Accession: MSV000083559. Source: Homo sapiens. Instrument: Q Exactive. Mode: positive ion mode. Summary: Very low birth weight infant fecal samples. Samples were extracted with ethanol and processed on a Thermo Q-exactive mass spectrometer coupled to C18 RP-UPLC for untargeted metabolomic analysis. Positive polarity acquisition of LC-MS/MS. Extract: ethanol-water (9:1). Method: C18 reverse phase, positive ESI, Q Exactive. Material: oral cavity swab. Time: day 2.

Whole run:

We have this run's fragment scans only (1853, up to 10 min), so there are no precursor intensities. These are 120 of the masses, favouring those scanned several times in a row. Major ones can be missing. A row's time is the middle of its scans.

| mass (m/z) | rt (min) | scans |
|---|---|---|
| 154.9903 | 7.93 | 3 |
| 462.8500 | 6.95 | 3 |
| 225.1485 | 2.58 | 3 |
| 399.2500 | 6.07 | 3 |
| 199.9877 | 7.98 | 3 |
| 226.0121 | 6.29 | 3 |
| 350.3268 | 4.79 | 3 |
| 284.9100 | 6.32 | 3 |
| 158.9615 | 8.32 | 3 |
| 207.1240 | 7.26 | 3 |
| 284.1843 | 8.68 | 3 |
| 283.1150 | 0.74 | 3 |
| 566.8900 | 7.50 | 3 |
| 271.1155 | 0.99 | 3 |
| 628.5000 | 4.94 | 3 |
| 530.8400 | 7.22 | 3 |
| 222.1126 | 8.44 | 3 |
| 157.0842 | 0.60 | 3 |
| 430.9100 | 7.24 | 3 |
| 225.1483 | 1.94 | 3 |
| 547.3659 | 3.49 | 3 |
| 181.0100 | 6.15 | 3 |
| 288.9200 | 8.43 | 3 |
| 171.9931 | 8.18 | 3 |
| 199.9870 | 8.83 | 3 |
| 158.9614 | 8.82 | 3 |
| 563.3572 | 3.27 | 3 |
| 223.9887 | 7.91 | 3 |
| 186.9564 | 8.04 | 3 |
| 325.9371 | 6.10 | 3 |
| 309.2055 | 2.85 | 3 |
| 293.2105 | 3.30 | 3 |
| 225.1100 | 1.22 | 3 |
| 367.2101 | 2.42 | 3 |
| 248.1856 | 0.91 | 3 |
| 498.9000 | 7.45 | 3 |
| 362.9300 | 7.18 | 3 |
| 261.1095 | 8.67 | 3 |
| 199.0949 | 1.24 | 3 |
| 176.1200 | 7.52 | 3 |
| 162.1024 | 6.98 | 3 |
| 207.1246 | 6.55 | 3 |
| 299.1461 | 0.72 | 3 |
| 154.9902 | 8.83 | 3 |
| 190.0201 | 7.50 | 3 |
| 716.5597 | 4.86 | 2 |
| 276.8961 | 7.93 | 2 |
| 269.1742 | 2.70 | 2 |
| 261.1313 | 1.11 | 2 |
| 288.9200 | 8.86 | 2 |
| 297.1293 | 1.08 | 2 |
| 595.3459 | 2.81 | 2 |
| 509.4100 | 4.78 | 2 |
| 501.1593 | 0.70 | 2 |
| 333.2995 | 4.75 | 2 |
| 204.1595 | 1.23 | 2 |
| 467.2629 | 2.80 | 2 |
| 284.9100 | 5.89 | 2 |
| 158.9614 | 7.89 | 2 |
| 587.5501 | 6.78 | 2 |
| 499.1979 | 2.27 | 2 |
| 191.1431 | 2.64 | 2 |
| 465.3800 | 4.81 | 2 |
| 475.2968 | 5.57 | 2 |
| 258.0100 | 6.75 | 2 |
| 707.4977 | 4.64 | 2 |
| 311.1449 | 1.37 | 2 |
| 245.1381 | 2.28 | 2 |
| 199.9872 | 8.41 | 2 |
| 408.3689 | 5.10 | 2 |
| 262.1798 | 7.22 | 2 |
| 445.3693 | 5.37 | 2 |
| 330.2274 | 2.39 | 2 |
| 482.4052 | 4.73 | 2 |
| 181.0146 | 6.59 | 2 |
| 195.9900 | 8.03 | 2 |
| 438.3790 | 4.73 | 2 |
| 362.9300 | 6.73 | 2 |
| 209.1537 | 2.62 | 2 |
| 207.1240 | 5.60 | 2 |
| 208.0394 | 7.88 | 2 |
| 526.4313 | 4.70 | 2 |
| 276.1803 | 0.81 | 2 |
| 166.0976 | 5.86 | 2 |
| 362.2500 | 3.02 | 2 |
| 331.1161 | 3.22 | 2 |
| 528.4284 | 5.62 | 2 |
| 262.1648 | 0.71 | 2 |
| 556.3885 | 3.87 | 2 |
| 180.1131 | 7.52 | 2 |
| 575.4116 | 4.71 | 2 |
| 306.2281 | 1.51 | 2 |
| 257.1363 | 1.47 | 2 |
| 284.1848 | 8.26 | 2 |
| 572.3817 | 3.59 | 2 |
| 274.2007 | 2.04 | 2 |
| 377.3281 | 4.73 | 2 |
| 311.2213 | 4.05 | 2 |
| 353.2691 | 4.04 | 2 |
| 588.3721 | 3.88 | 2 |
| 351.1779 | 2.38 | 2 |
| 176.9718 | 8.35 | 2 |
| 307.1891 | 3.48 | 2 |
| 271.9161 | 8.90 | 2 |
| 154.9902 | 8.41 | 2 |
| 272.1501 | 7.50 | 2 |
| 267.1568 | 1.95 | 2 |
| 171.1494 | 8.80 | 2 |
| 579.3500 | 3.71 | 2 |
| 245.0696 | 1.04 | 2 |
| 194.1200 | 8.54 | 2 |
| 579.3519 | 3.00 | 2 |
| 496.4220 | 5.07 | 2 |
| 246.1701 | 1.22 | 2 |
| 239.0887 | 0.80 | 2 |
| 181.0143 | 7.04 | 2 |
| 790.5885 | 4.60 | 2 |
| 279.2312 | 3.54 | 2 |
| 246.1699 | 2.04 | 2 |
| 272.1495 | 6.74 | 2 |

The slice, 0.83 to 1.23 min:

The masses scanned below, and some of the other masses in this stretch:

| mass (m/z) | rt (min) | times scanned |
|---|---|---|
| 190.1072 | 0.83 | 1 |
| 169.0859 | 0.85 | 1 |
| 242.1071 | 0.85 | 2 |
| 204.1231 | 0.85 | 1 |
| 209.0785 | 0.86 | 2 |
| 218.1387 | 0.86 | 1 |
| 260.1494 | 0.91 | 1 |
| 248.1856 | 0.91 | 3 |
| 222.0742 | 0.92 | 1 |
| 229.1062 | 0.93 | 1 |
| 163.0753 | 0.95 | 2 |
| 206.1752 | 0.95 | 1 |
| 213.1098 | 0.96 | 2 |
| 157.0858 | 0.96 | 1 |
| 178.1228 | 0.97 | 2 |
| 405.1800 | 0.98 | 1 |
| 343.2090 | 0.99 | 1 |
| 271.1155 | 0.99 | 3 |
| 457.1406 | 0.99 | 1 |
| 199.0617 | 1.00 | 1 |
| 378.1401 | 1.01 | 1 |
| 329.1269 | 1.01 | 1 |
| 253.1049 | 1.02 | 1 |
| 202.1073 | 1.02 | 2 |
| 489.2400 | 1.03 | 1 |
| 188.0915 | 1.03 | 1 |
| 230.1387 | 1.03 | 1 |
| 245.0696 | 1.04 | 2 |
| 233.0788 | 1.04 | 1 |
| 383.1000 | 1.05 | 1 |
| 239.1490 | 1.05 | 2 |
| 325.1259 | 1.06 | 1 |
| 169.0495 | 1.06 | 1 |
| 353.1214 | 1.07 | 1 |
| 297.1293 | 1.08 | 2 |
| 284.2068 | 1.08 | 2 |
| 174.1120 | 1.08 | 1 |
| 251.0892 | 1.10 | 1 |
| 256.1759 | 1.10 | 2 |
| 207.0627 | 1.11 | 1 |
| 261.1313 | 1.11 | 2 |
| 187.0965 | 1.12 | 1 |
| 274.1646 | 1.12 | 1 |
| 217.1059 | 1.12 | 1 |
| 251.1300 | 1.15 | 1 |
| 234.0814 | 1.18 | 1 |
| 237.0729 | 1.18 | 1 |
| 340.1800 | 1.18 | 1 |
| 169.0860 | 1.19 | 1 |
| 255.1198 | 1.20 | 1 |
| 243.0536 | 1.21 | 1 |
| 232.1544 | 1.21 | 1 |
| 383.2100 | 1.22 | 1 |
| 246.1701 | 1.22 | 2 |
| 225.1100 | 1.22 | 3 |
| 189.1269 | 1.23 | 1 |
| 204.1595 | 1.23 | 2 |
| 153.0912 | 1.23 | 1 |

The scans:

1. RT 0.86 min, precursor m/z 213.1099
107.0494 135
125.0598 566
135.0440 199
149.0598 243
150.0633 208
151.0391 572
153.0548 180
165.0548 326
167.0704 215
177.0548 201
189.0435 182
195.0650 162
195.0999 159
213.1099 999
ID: Ion formula probably C9H18NaO4+. This spectrum alone may not be enough to confirm it. Much of the strong signal is not assigned to this ion.

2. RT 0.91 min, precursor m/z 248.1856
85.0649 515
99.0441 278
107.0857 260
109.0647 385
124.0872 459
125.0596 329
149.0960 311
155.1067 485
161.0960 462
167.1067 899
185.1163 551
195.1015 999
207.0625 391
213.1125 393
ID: Likely formula C12H22O4 ([M+NH4]+, ion C12H26NO4+).
Peaks: 85.0649 C5H9O+ | 99.0441 C5H7O2+ | 107.0857 C8H11+ | 109.0647 C7H9O+ | 125.0596 C7H9O2+ | 149.0960 C10H13O+ | 155.1067 C9H15O2+ | 167.1067 C10H15O2+ | 185.1163 C10H17O3+

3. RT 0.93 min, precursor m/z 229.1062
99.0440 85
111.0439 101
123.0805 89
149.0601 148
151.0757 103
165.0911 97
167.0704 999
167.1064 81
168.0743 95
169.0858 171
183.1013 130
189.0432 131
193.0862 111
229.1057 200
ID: Likely formula C11H16O5 ([M+H]+, ion C11H17O5+). This scan alone may not settle the call.
Peaks: 99.0440 C5H7O2+ | 111.0439 C6H7O2+ | 123.0805 C8H11O+ | 149.0601 C9H9O2+ | 151.0757 C9H11O2+ | 165.0911 C10H13O2+ | 167.0704 C9H11O3+ | 167.1064 C10H15O2+ | 169.0858 C9H13O3+ | 183.1013 C10H15O3+ | 193.0862 C11H13O3+ | 229.1057 C11H17O5+ precursor

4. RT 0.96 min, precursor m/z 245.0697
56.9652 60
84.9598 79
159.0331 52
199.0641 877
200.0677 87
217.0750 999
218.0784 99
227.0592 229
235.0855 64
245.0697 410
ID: Likely metal adduct ion.

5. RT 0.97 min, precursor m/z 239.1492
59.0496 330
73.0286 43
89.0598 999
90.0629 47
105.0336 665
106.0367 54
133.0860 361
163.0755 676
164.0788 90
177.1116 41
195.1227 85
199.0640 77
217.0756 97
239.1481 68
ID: Tentatively pentaethylene glycol, OCCOCCOCCOCCOCCO or a related isomer (C10H22O6, [M+H]+).
Structure candidates for C10H22O6 [M+H]+, most likely first: pentaethylene glycol, OCCOCCOCCOCCOCCO 27% | not listed 73%
Peaks: 59.0496 C3H7O+ | 73.0286 C3H5O2+ | 89.0598 C4H9O2+ | 105.0336 C7H5O+ | 133.0860 C6H13O3+ | 177.1116 C8H17O4+ | 195.1227 C8H19O5+ | 239.1481 C10H23O6+ precursor

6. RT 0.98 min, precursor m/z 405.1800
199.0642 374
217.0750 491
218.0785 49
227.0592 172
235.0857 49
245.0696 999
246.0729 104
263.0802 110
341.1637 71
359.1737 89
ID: Tentative formulas, best first: C16H29N4O6S+, score 0.15.

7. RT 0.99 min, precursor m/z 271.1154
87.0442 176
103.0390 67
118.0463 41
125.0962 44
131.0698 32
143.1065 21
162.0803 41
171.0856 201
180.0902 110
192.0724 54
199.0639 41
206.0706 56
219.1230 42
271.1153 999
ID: Ion formula probably C11H20NaO6+.

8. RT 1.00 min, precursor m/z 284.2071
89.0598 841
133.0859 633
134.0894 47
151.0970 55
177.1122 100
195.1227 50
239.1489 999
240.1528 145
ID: [M+NH4]+ of C12H26O6; best candidate, uncertain: 3,6,9,12,15-Pentaoxaheptadecan-1-ol, CCOCCOCCOCCOCCOCCO. Class: Organooxygen compounds.
Structure candidates for C12H26O6 [M+NH4]+, most likely first: 3,6,9,12,15-Pentaoxaheptadecan-1-ol, CCOCCOCCOCCOCCOCCO 55% | not listed 45%
Peaks: 89.0598 C4H9O2+ | 133.0859 C6H13O3+ | 151.0970 C6H15O4+ | 195.1227 C8H19O5+ | 239.1489 C10H23O6+

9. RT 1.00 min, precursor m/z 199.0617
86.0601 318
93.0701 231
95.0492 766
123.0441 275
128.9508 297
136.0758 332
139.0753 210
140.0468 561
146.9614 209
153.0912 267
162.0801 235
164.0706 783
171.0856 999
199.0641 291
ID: Fragments with one fitting formula: 93.0701 C7H9+, 86.0601 C4H8NO+.

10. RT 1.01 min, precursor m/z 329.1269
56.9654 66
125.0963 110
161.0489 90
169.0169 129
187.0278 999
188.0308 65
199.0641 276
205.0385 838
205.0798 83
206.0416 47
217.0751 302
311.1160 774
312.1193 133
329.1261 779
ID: Mass differences fit H2O to 311.1160. Tentative formulas, best first: C12H27O6P2+, score 0.41.

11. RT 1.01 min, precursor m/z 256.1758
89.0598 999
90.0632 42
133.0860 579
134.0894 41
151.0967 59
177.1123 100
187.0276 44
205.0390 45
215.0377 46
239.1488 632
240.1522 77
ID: Appears at about the same time as scan 5, and the two masses fit one molecule, C10H22O6, as [M+H]+ there and [M+NH4]+ here. [M+NH4]+ of C10H22O6, probably pentaethylene glycol, OCCOCCOCCOCCOCCO. Class: Organooxygen compounds.
Structure candidates for C10H22O6 [M+NH4]+, most likely first: pentaethylene glycol, OCCOCCOCCOCCOCCO 90% | not listed 10%
Peaks: 89.0598 C4H9O2+ | 133.0860 C6H13O3+ | 151.0967 C6H15O4+ | 177.1123 C8H17O4+ | 239.1488 C10H23O6+

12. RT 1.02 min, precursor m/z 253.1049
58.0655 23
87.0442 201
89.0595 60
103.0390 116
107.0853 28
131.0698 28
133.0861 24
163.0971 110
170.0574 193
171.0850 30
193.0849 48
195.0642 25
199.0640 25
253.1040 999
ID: Likely formula C11H18O5 ([M+Na]+, ion C11H18NaO5+). This scan alone may not settle the call.
Peaks: 87.0442 C4H7O2+ | 89.0595 C4H9O2+ | 103.0390 C4H7O3+ | 107.0853 C8H11+ | 131.0698 C6H11O3+ | 133.0861 C6H13O3+ | 163.0971 C7H15O4+ | 170.0574 C8H10O4+• | 193.0849 C11H13O3+ | 253.1040 C11H18NaO5+ precursor

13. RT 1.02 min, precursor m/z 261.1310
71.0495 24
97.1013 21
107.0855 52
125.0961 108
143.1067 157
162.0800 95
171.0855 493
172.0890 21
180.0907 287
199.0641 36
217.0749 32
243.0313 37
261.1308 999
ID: Appears at about the same time as scan 11, and the two masses fit one molecule, C10H22O6, as [M+NH4]+ there and [M+Na]+ here. So this ion is probably C10H22NaO6+.

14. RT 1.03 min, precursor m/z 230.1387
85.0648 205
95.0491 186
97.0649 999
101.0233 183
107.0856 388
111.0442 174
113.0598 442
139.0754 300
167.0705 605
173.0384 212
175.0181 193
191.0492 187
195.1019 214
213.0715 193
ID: Likely formula C11H16O4 ([M+NH4]+, ion C11H20NO4+).
Peaks: 85.0648 C5H9O+ | 95.0491 C6H7O+ | 97.0649 C6H9O+ | 101.0233 C4H5O3+ | 107.0856 C8H11+ | 111.0442 C6H7O2+ | 113.0598 C6H9O2+ | 139.0754 C8H11O2+ | 167.0705 C9H11O3+ | 195.1019 C11H15O3+

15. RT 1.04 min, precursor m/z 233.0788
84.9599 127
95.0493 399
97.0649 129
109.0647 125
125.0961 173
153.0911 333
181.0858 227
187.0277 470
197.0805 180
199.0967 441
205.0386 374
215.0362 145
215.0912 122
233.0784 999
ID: Ion formula probably C11H14NaO4+. This scan alone may not settle the call.
Peaks: 95.0493 C6H7O+ | 97.0649 C6H9O+ | 109.0647 C7H9O+ | 125.0961 C8H13O+ | 153.0911 C9H13O2+ | 181.0858 C10H13O3+ | 197.0805 C10H13O4+ | 233.0784 C11H14NaO4+ precursor

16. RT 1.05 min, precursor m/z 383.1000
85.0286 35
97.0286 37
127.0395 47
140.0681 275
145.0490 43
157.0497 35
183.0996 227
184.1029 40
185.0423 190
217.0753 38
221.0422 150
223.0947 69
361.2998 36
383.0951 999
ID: Fragments with one fitting formula: 127.0395 C6H7O3+, 85.0286 C4H5O2+.

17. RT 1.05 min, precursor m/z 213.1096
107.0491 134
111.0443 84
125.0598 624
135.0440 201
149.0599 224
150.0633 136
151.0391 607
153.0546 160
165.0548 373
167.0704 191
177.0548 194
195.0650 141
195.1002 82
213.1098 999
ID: Ion formula probably C9H18NaO4+. This spectrum alone may not be enough to confirm it. Much of the strong signal is not assigned to this ion.

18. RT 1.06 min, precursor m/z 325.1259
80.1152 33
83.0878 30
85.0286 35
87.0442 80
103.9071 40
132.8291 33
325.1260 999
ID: Ion formula probably C14H22NaO7+. This scan alone may not settle the call.

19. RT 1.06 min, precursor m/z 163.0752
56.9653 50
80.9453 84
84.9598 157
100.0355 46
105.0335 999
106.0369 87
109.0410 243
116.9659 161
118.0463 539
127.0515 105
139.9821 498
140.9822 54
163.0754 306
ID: Ion formula C10H11O2+; adduct and structure open.

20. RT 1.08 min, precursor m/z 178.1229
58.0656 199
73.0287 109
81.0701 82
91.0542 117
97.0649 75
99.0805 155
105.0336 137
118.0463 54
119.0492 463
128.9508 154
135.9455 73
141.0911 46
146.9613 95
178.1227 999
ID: Likely formula C11H16NO ([M]+, ion C11H16NO+).
Structure candidates for C11H16NO [M]+, most likely first: trimethyl(phenacyl)azanium, C[N+](C)(C)CC(=O)c1ccccc1 50% | not listed 50%
Peaks: 58.0656 C3H8N+ | 81.0701 C6H9+ | 91.0542 C7H7+ | 97.0649 C6H9O+ | 99.0805 C6H11O+ | 105.0336 C7H5O+ | 119.0492 C8H7O+ | 178.1227 C11H16NO+ precursor

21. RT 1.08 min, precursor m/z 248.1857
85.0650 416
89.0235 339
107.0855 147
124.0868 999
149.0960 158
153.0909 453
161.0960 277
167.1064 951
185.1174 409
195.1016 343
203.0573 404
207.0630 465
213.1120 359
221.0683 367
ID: Likely formula C12H22O4 ([M+NH4]+, ion C12H26NO4+).

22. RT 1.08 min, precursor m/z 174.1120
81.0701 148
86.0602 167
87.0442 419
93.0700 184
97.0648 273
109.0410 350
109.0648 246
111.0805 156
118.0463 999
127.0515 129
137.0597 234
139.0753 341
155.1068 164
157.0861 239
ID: Likely formula C8H12O3 ([M+NH4]+, ion C8H16NO3+).
Peaks: 81.0701 C6H9+ | 87.0442 C4H7O2+ | 93.0700 C7H9+ | 97.0648 C6H9O+ | 109.0648 C7H9O+ | 111.0805 C7H11O+ | 139.0753 C8H11O2+ | 157.0861 C8H13O3+

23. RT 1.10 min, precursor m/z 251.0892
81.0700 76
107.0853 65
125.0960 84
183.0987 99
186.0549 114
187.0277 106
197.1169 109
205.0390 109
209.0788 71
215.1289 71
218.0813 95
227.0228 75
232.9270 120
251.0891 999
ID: Ion formula probably C11H16NaO5+. This scan alone may not settle the call.

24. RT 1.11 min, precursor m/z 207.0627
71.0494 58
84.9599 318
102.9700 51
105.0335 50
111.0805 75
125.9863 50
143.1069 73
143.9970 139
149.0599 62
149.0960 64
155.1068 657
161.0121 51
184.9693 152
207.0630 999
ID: Ion formula C9H12NaO4+; adduct and structure open. Another ion of the same compound would help confirm this. Much of the strong signal is not assigned to this ion.

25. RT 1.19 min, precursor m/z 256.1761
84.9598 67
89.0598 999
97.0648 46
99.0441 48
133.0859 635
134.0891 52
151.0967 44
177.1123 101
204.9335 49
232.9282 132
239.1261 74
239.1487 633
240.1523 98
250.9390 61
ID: This mass peaks at the same time as that of scan 5, and the two masses fit one molecule, C10H22O6, as [M+H]+ there and [M+NH4]+ here. [M+NH4]+ of C10H22O6; best candidate, uncertain: pentaethylene glycol, OCCOCCOCCOCCOCCO. Class: Organooxygen compounds.
Structure candidates for C10H22O6 [M+NH4]+, most likely first: pentaethylene glycol, OCCOCCOCCOCCOCCO 64% | not listed 36%
Peaks: 89.0598 C4H9O2+ | 97.0648 C6H9O+ | 99.0441 C5H7O2+ | 133.0859 C6H13O3+ | 151.0967 C6H15O4+ | 177.1123 C8H17O4+ | 239.1487 C10H23O6+

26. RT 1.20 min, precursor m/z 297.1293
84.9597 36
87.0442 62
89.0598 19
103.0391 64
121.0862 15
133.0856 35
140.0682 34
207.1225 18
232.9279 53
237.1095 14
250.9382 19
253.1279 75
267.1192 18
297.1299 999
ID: Mass differences fit CH2O to 267.1192, C2H4O2 to 237.1095. Fragments with one fitting formula: 121.0862 C5H13O3+, 103.0391 C4H7O3+, 89.0598 C4H9O2+, 87.0442 C4H7O2+. Possible markers: 89.0598 (polyethylene glycol unit). Tentative formulas, best first: C10H21N2O8+, score 0.37.

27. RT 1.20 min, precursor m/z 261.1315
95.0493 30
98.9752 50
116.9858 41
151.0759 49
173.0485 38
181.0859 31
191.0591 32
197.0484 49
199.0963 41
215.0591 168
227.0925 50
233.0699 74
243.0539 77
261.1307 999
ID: Elutes with scan 11, and the two masses fit one molecule, C10H22O6, as [M+NH4]+ there and [M+Na]+ here. That would make the ion C10H22NaO6+.

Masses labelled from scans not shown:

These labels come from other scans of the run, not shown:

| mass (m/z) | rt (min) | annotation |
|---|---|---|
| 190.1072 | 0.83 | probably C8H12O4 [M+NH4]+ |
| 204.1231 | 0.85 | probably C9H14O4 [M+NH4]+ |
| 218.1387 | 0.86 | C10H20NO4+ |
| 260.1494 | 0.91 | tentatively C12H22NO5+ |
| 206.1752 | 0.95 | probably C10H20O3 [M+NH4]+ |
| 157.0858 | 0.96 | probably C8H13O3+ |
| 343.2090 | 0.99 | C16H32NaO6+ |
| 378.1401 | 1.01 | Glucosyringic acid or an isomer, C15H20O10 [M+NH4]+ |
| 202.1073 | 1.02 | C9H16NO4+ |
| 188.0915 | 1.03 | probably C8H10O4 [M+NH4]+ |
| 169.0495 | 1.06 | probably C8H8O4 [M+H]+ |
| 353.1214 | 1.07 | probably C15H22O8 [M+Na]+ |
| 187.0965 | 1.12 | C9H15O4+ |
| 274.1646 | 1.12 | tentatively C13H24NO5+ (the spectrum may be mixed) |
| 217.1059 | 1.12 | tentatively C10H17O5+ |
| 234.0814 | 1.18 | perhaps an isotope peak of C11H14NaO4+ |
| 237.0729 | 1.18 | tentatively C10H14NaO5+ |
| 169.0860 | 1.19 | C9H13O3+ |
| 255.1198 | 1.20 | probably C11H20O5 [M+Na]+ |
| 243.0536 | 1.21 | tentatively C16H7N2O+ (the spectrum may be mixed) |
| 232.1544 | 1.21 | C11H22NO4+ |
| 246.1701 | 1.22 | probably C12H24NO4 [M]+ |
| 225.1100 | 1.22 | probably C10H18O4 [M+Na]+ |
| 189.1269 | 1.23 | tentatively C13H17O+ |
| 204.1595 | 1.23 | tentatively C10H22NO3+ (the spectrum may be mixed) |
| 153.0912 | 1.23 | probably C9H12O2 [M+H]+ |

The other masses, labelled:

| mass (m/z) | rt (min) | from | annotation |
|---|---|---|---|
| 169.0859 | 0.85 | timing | probably [M+H-H2O]+ of the molecule that gives 204.1231 (C9H14O4) |
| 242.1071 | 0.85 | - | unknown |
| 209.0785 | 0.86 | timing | probably [M+Na]+ of the molecule that gives 204.1231 (C9H14O4) |
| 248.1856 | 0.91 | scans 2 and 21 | probably C12H22O4 [M+NH4]+ |
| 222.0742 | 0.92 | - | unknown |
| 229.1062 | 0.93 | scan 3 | probably C11H16O5 [M+H]+ |
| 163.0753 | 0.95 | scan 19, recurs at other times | probably C10H11O2+ (perhaps background, or a peak's tail) |
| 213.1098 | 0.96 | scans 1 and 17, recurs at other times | tentatively C9H18NaO4+ (the spectrum may be mixed) (perhaps background, or a peak's tail) |
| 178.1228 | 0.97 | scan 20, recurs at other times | probably C11H16NO [M]+ (perhaps background, or a peak's tail) |
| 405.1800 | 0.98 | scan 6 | unknown |
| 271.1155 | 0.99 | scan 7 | tentatively C11H20NaO6+ |
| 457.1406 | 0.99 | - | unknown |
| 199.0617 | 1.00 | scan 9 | unknown |
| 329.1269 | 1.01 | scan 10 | unknown |
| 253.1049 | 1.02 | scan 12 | probably C11H18O5 [M+Na]+ |
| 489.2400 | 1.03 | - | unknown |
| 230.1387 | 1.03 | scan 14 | probably C11H16O4 [M+NH4]+ |
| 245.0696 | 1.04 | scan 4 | probably a metal adduct ion |
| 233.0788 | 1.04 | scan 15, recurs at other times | tentatively C11H14NaO4+ (perhaps background, or a peak's tail) |
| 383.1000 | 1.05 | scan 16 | unknown |
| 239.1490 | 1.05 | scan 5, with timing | probably [M+H]+ of the molecule that gives 256.1759 (likely pentaethylene glycol), usually a lab contaminant |
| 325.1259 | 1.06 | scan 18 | tentatively C14H22NaO7+ |
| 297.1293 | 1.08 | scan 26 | unknown |
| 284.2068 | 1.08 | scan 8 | tentatively 3,6,9,12,15-Pentaoxaheptadecan-1-ol, C12H26O6 [M+NH4]+, usually a lab contaminant |
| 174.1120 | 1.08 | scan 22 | probably C8H12O3 [M+NH4]+ |
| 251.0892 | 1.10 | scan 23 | tentatively C11H16NaO5+ |
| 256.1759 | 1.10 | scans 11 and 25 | likely pentaethylene glycol, C10H22O6 [M+NH4]+, usually a lab contaminant |
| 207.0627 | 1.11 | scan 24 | probably C9H12NaO4+ (the spectrum may be mixed) |
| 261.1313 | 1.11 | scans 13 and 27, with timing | probably [M+Na]+ of the molecule that gives 256.1759 (likely pentaethylene glycol), usually a lab contaminant |
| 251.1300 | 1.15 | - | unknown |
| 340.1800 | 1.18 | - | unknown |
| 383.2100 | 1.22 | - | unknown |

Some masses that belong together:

- At 0.85 min, 3 masses probably come from one molecule, C9H14O4: 204.1231 [M+NH4]+, 209.0785 [M+Na]+ and 169.0859 [M+H-H2O]+.
- At 1.10 min, 3 masses probably come from one molecule, likely pentaethylene glycol (C10H22O6), usually a lab contaminant: 256.1759 [M+NH4]+, 239.1490 [M+H]+ and 261.1313 [M+Na]+.